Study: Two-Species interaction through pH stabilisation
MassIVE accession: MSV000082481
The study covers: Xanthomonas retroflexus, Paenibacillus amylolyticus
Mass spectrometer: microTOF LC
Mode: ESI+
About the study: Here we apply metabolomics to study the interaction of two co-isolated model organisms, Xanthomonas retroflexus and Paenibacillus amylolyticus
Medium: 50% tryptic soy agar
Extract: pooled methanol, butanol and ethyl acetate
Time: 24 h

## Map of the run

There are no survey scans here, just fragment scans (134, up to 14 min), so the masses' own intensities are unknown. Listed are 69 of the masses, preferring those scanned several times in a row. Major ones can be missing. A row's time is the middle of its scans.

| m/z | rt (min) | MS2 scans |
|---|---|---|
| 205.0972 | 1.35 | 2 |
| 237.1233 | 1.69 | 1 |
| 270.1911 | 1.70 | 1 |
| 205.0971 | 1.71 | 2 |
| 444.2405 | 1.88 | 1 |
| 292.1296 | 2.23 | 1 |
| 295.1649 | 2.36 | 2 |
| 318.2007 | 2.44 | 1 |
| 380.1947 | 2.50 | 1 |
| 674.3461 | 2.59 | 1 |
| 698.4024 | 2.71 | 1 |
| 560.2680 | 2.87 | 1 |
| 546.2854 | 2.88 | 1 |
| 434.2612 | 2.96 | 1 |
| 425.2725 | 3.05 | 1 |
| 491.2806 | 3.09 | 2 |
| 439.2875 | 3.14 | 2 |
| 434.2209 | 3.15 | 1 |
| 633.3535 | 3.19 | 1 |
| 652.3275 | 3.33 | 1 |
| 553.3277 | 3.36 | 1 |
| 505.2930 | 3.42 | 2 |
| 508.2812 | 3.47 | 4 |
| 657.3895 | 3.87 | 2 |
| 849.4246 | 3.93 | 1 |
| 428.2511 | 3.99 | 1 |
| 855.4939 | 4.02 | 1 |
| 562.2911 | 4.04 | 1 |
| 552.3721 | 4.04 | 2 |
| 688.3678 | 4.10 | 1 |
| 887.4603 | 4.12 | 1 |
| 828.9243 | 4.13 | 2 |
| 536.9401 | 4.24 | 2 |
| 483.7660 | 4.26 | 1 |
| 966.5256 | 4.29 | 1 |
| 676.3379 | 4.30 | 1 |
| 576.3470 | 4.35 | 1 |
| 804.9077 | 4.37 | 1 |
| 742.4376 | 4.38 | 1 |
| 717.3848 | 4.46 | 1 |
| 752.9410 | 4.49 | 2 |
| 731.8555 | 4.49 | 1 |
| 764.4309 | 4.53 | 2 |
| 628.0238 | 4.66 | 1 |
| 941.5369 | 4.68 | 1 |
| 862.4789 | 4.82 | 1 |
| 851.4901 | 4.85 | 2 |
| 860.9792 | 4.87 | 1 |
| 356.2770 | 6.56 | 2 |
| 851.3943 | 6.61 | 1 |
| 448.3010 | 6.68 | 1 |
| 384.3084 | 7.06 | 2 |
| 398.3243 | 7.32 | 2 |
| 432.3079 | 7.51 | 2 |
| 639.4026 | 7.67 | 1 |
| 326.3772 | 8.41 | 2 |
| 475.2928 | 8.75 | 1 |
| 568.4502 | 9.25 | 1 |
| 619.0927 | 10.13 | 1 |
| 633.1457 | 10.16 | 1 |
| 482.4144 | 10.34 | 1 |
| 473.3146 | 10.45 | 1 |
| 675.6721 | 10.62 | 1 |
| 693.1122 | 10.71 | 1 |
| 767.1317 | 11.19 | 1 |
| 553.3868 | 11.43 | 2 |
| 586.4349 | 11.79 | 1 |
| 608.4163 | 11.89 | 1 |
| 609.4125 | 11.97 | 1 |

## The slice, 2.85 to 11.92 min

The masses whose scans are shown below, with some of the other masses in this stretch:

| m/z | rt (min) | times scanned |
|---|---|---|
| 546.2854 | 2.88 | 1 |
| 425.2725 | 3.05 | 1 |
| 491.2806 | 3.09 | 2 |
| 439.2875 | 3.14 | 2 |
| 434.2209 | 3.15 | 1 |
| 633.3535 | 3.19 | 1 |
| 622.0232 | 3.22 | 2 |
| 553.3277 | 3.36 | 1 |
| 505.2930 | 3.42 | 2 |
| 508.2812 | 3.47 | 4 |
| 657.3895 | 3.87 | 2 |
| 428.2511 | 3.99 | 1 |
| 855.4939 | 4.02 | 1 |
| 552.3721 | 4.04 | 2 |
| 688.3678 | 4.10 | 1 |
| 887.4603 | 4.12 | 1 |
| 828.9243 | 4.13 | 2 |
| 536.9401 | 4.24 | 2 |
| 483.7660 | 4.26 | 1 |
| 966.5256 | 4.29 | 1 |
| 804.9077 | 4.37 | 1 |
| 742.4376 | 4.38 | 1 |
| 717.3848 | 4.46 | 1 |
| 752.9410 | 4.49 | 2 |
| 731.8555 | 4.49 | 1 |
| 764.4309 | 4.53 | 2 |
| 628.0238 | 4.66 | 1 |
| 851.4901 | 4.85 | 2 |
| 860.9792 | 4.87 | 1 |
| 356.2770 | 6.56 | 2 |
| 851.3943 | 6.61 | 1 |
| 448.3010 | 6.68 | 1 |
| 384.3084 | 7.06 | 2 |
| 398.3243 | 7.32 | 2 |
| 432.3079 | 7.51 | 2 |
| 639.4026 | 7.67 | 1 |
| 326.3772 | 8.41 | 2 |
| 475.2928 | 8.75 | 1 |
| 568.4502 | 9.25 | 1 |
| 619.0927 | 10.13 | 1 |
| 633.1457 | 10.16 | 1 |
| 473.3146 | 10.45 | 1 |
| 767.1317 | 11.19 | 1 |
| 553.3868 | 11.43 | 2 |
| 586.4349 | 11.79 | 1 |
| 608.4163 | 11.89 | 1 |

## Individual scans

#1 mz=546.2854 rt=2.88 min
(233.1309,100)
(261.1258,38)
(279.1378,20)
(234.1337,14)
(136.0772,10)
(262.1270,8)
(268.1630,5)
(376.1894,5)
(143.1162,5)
Tentatively CC(N)C(=O)NC(C(=O)N1CCCC1C(=O)NC(Cc1ccc(O)cc1)C(=O)N1CCCC1C(=O)O)C(C)C or a related isomer (C27H39N5O7, [M+H]+). Class: Polypeptides.
Assigned peaks: 268.1630 C8H22N5O5+ | 233.1309 C13H17N2O2+ | 136.0772 C8H10NO+

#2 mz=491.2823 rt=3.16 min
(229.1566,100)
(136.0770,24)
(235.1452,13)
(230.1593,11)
Ion formula probably C25H39N4O6+.
Assigned peaks: 235.1452 C13H19N2O2+ | 229.1566 C11H21N2O3+ | 136.0770 C8H10NO+

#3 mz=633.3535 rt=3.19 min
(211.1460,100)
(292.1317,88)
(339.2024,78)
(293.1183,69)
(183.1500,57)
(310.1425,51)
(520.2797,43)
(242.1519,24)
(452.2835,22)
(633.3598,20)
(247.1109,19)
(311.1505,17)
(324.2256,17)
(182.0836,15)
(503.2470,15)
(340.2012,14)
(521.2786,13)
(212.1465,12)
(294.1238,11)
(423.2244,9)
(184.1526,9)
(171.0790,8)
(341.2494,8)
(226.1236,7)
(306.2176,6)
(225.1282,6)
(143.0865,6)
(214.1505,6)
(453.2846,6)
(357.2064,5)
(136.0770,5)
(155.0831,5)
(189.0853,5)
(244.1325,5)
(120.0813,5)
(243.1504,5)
Ion formula probably C29H50N6NaO8+. This ion alone may not settle the call.
Assigned peaks: 633.3598 precursor | 503.2470 C23H36N4NaO7+ | 182.0836 C9H12NO3+ | 143.0865 C11H11+ | 136.0770 C8H10NO+ | 120.0813 C8H10N+

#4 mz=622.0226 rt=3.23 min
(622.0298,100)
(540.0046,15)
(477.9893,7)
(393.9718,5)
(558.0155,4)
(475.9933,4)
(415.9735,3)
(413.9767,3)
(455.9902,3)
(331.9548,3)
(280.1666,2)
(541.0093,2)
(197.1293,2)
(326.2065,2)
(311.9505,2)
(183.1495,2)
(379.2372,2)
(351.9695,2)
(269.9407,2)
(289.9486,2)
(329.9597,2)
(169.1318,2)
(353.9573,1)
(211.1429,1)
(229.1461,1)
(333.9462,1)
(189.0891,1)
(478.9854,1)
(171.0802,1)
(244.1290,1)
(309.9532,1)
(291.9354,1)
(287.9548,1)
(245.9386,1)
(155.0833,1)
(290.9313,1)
Reads as inorganic or metal-containing ion. A better scan would help confirm this.

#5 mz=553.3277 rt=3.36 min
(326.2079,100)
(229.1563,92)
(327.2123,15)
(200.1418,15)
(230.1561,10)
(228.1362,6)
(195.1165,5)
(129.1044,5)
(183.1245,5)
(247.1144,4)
Tentatively CCC(C)C(NC(=O)C(N)CC(N)=O)C(=O)N1CCCC1C(=O)N1CCCC1C(=O)NC(CC(C)C)C(=O)O or a related isomer (C26H44N6O7, [M+H]+). Class: Polypeptides.
Ranked candidates for C26H44N6O7 [M+H]+: 0.08 CCC(C)C(NC(=O)C(N)CC(N)=O)C(=O)N1CCCC1C(=O)N1CCCC1C(=O)NC(CC(C)C)C(=O)O | 0.07 CC(C)CC(NC(=O)C1CCCN1C(=O)C1CCCN1C(=O)C(NC(=O)C(N)CCC(N)=O)C(C)C)C(=O)O (in silico) | 0.04 CCC(C)C(NC(=O)C1CCCN1C(=O)C1CCCN1C(=O)C(NC(=O)C(N)CC(N)=O)C(C)CC)C(=O)O (in silico) | 0.81 other
Assigned peaks: 230.1561 C15H20NO+ | 229.1563 C11H21N2O3+ | 228.1362 C10H18N3O3+ | 195.1165 C15H15+ | 183.1245 C8H15N4O+ | 129.1044 C6H13N2O+

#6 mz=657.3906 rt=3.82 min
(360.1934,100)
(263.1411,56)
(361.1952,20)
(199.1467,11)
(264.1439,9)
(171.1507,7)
[M+H]+ of C34H52N6O7; probably CC(C)C(N)C(=O)NC(C(=O)NC(C(=O)N1CCCC1C(=O)N1CCCC1C(=O)NC(Cc1ccccc1)C(=O)O)C(C)C)C(C)C or a near isomer. Class: Polypeptides.
Assigned peaks: 263.1411 C14H19N2O3+ | 199.1467 C10H19N2O2+ | 171.1507 C9H19N2O+

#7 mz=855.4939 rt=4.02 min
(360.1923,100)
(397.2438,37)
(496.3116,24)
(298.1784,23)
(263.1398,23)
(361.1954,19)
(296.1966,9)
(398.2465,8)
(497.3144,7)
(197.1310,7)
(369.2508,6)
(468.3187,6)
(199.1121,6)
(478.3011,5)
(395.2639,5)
Tentatively CC(C)C(NC(=O)C(NC(=O)C1CCCN1C(=O)C(N)C(C)O)C(C)C)C(=O)NC(C(=O)N1CCCC1C(=O)N1CCCC1C(=O)NC(Cc1ccccc1)C(=O)O)C(C)C or a related isomer (C43H66N8O10, [M+H]+).
Assigned peaks: 199.1121 C14H15O+ | 197.1310 C10H17N2O2+

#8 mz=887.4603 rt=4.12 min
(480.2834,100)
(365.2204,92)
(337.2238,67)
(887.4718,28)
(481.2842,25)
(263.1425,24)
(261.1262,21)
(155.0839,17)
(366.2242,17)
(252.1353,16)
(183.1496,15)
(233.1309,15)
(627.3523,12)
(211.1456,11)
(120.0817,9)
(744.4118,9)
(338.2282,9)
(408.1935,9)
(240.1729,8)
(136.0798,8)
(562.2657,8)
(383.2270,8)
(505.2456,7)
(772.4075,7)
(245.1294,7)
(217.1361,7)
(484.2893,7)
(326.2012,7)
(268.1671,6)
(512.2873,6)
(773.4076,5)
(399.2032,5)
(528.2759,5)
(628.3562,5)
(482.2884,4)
C46H63N8O10+; most likely C46H62N8O10 as [M+H]+. No structure assigned. Class: Carboxylic acids and derivatives.
Assigned peaks: 887.4718 precursor | 268.1671 C13H22N3O3+ | 252.1353 C12H18N3O3+ | 240.1729 C12H22N3O2+ | 233.1309 C13H17N2O2+ | 217.1361 C13H17N2O+ | 211.1456 C11H19N2O2+ | 183.1496 C10H19N2O+ | 155.0839 C7H11N2O2+ | 120.0817 C8H10N+

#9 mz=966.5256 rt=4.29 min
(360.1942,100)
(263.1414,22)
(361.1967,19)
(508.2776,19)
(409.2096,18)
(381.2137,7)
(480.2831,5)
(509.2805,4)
Ion formula probably C48H72N9O12+. A better scan would help confirm this.

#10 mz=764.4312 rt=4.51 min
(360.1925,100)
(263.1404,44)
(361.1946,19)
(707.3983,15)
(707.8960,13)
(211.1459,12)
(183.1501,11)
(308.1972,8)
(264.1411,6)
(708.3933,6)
Ion formula probably C38H59N7NaO8+. This ion alone may not settle the call.
Assigned peaks: 707.3983 C37H56N4NaO8+ | 183.1501 C10H19N2O+

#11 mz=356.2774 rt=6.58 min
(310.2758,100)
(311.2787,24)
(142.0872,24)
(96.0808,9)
Ion formula probably C20H38NO4+.
Assigned peaks: 310.2758 C19H36NO2+ | 142.0872 C7H12NO2+ | 96.0808 C6H10N+

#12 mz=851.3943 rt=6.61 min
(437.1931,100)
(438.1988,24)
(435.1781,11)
Ion formula probably C48H60NaO12+. A better scan would help confirm this.

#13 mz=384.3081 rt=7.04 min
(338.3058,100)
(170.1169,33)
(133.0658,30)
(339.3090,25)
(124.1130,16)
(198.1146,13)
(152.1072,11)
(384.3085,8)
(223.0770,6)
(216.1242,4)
Ion formula probably C22H42NO4+.
Assigned peaks: 384.3085 precursor | 338.3058 C21H40NO2+ | 216.1242 C10H18NO4+ | 198.1146 C10H16NO3+ | 170.1169 C9H16NO2+ | 152.1072 C9H14NO+ | 133.0658 C9H9O+ | 124.1130 C8H14N+

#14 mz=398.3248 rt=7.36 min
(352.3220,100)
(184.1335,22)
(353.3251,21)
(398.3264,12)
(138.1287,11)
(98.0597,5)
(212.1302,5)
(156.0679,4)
Ion formula probably C23H44NO4+.
Assigned peaks: 398.3264 precursor | 352.3220 C22H42NO2+ | 212.1302 C11H18NO3+ | 184.1335 C10H18NO2+ | 156.0679 C7H10NO3+ | 138.1287 C9H16N+ | 98.0597 C5H8NO+

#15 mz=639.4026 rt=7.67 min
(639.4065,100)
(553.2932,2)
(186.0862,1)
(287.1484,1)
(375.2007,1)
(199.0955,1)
Ion formula probably C33H60NaO10+.

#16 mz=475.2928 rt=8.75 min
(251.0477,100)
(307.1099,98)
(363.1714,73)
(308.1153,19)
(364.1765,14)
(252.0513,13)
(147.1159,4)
C28H44O4P+; most likely C28H43O4P as [M+H]+. No structure assigned. Class: Organic phosphoric acids and derivatives.
Assigned peaks: 363.1714 C20H28O4P+ | 307.1099 C16H20O4P+ | 147.1159 C11H15+

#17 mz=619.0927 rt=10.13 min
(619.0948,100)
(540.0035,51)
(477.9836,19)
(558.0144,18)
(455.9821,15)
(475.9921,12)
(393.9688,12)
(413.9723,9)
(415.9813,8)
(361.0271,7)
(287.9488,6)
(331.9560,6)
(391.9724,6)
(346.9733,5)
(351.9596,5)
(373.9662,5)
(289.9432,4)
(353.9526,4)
Reads as inorganic or metal-containing ion.

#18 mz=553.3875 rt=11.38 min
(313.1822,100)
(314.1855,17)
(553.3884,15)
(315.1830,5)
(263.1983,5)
Ion formula probably C30H58NaO5S+. A better scan would help confirm this.
Ranked candidates for C30H58O5S [M+Na]+: 0.24 Didodecyl 3,3'-sulphinylbispropionate, CCCCCCCCCCCCOC(=O)CC[S+]([O-])CCC(=O)OCCCCCCCCCCCC | 0.76 other
Assigned peaks: 553.3884 precursor | 263.1983 C15H28NaO2+

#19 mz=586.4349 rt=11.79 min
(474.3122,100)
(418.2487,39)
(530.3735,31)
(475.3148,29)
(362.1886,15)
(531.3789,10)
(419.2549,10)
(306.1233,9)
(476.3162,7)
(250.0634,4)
C36H61NO3P+; most likely C36H60NO3P as [M+H]+. No structure assigned. Class: Benzene and substituted derivatives.
Ranked candidates for C36H60NO3P [M+H]+: 0.11 CCCCN(CCCC)P(=O)(Oc1ccc(C(C)(C)C)cc1C(C)(C)C)Oc1ccc(C(C)(C)C)cc1C(C)(C)C (in silico) | 0.03 CC(C)(C)c1cc(C(C)(C)C)c(OP(N)(=O)Oc2c(C(C)(C)C)cc(C(C)(C)C)cc2C(C)(C)C)c(C(C)(C)C)c1 (in silico) | 0.86 other
Assigned peaks: 530.3735 C32H53NO3P+ | 474.3122 C28H45NO3P+ | 418.2487 C24H37NO3P+ | 362.1886 C20H29NO3P+ | 250.0634 C12H13NO3P+

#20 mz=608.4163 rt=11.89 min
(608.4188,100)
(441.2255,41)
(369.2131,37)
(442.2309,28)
Ion formula probably C36H60NNaO3P+. This ion alone may not settle the call. Much of the strong signal is not assigned to this ion.

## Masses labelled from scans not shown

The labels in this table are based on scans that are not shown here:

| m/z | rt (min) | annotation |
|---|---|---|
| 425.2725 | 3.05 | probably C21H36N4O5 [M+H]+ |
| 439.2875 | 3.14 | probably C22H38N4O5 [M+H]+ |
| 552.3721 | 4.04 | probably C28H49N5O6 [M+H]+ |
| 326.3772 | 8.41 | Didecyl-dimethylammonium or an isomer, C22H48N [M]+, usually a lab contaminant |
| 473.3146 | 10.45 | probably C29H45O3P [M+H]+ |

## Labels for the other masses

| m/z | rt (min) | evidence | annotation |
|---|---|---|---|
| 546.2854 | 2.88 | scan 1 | tentatively CC(N)C(=O)NC(C(=O)N1CCCC1C(=O)NC(Cc1ccc(O)cc1)C(=O)N1CCCC1C(=O)O)C(C)C or an isomer, C27H39N5O7 [M+H]+ |
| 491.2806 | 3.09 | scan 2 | tentatively C25H39N4O6+ |
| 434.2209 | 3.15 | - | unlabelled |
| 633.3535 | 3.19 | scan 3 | tentatively C29H50N6NaO8+ |
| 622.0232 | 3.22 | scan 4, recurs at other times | probably an inorganic or metal-containing ion (perhaps background, or a peak's tail) |
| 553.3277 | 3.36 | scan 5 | tentatively CCC(C)C(NC(=O)C(N)CC(N)=O)C(=O)N1CCCC1C(=O)N1CCCC1C(=O)NC(CC(C)C)C(=O)O or an isomer, C26H44N6O7 [M+H]+ |
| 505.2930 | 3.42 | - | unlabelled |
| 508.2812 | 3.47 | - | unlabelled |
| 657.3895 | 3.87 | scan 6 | likely CC(C)C(N)C(=O)NC(C(=O)NC(C(=O)N1CCCC1C(=O)N1CCCC1C(=O)NC(Cc1ccccc1)C(=O)O)C(C)C)C(C)C or an isomer, C34H52N6O7 [M+H]+ |
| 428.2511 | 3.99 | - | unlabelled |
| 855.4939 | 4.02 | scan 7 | tentatively CC(C)C(NC(=O)C(NC(=O)C1CCCN1C(=O)C(N)C(C)O)C(C)C)C(=O)NC(C(=O)N1CCCC1C(=O)N1CCCC1C(=O)NC(Cc1ccccc1)C(=O)O)C(C)C or an isomer, C43H66N8O10 [M+H]+ |
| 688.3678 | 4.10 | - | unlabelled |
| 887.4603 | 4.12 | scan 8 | probably C46H62N8O10 [M+H]+ |
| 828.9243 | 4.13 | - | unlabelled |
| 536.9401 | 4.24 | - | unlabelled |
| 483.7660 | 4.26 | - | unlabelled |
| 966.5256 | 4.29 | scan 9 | tentatively C48H72N9O12+ |
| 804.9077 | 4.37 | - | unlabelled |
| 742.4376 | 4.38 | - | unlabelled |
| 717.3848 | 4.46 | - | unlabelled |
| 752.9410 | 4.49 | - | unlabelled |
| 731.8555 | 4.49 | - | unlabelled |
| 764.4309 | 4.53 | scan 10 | tentatively C38H59N7NaO8+ |
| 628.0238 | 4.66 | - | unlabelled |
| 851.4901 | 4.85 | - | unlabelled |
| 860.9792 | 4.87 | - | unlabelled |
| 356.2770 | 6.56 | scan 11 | tentatively C20H38NO4+ |
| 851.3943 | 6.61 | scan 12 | tentatively C48H60NaO12+ |
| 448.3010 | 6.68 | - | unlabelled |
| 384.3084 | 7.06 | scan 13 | tentatively C22H42NO4+ |
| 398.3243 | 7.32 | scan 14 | tentatively C23H44NO4+ |
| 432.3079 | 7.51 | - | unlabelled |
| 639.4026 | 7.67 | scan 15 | tentatively C33H60NaO10+ |
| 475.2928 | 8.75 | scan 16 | probably C28H43O4P [M+H]+ |
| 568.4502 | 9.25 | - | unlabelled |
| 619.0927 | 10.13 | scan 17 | probably an inorganic or metal-containing ion |
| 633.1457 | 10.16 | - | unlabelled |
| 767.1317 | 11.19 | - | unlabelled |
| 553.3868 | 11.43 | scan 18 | tentatively C30H58NaO5S+ |
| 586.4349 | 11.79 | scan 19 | probably C36H60NO3P [M+H]+ |
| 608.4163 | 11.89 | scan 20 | tentatively C36H60NNaO3P+ (the spectrum may be mixed) |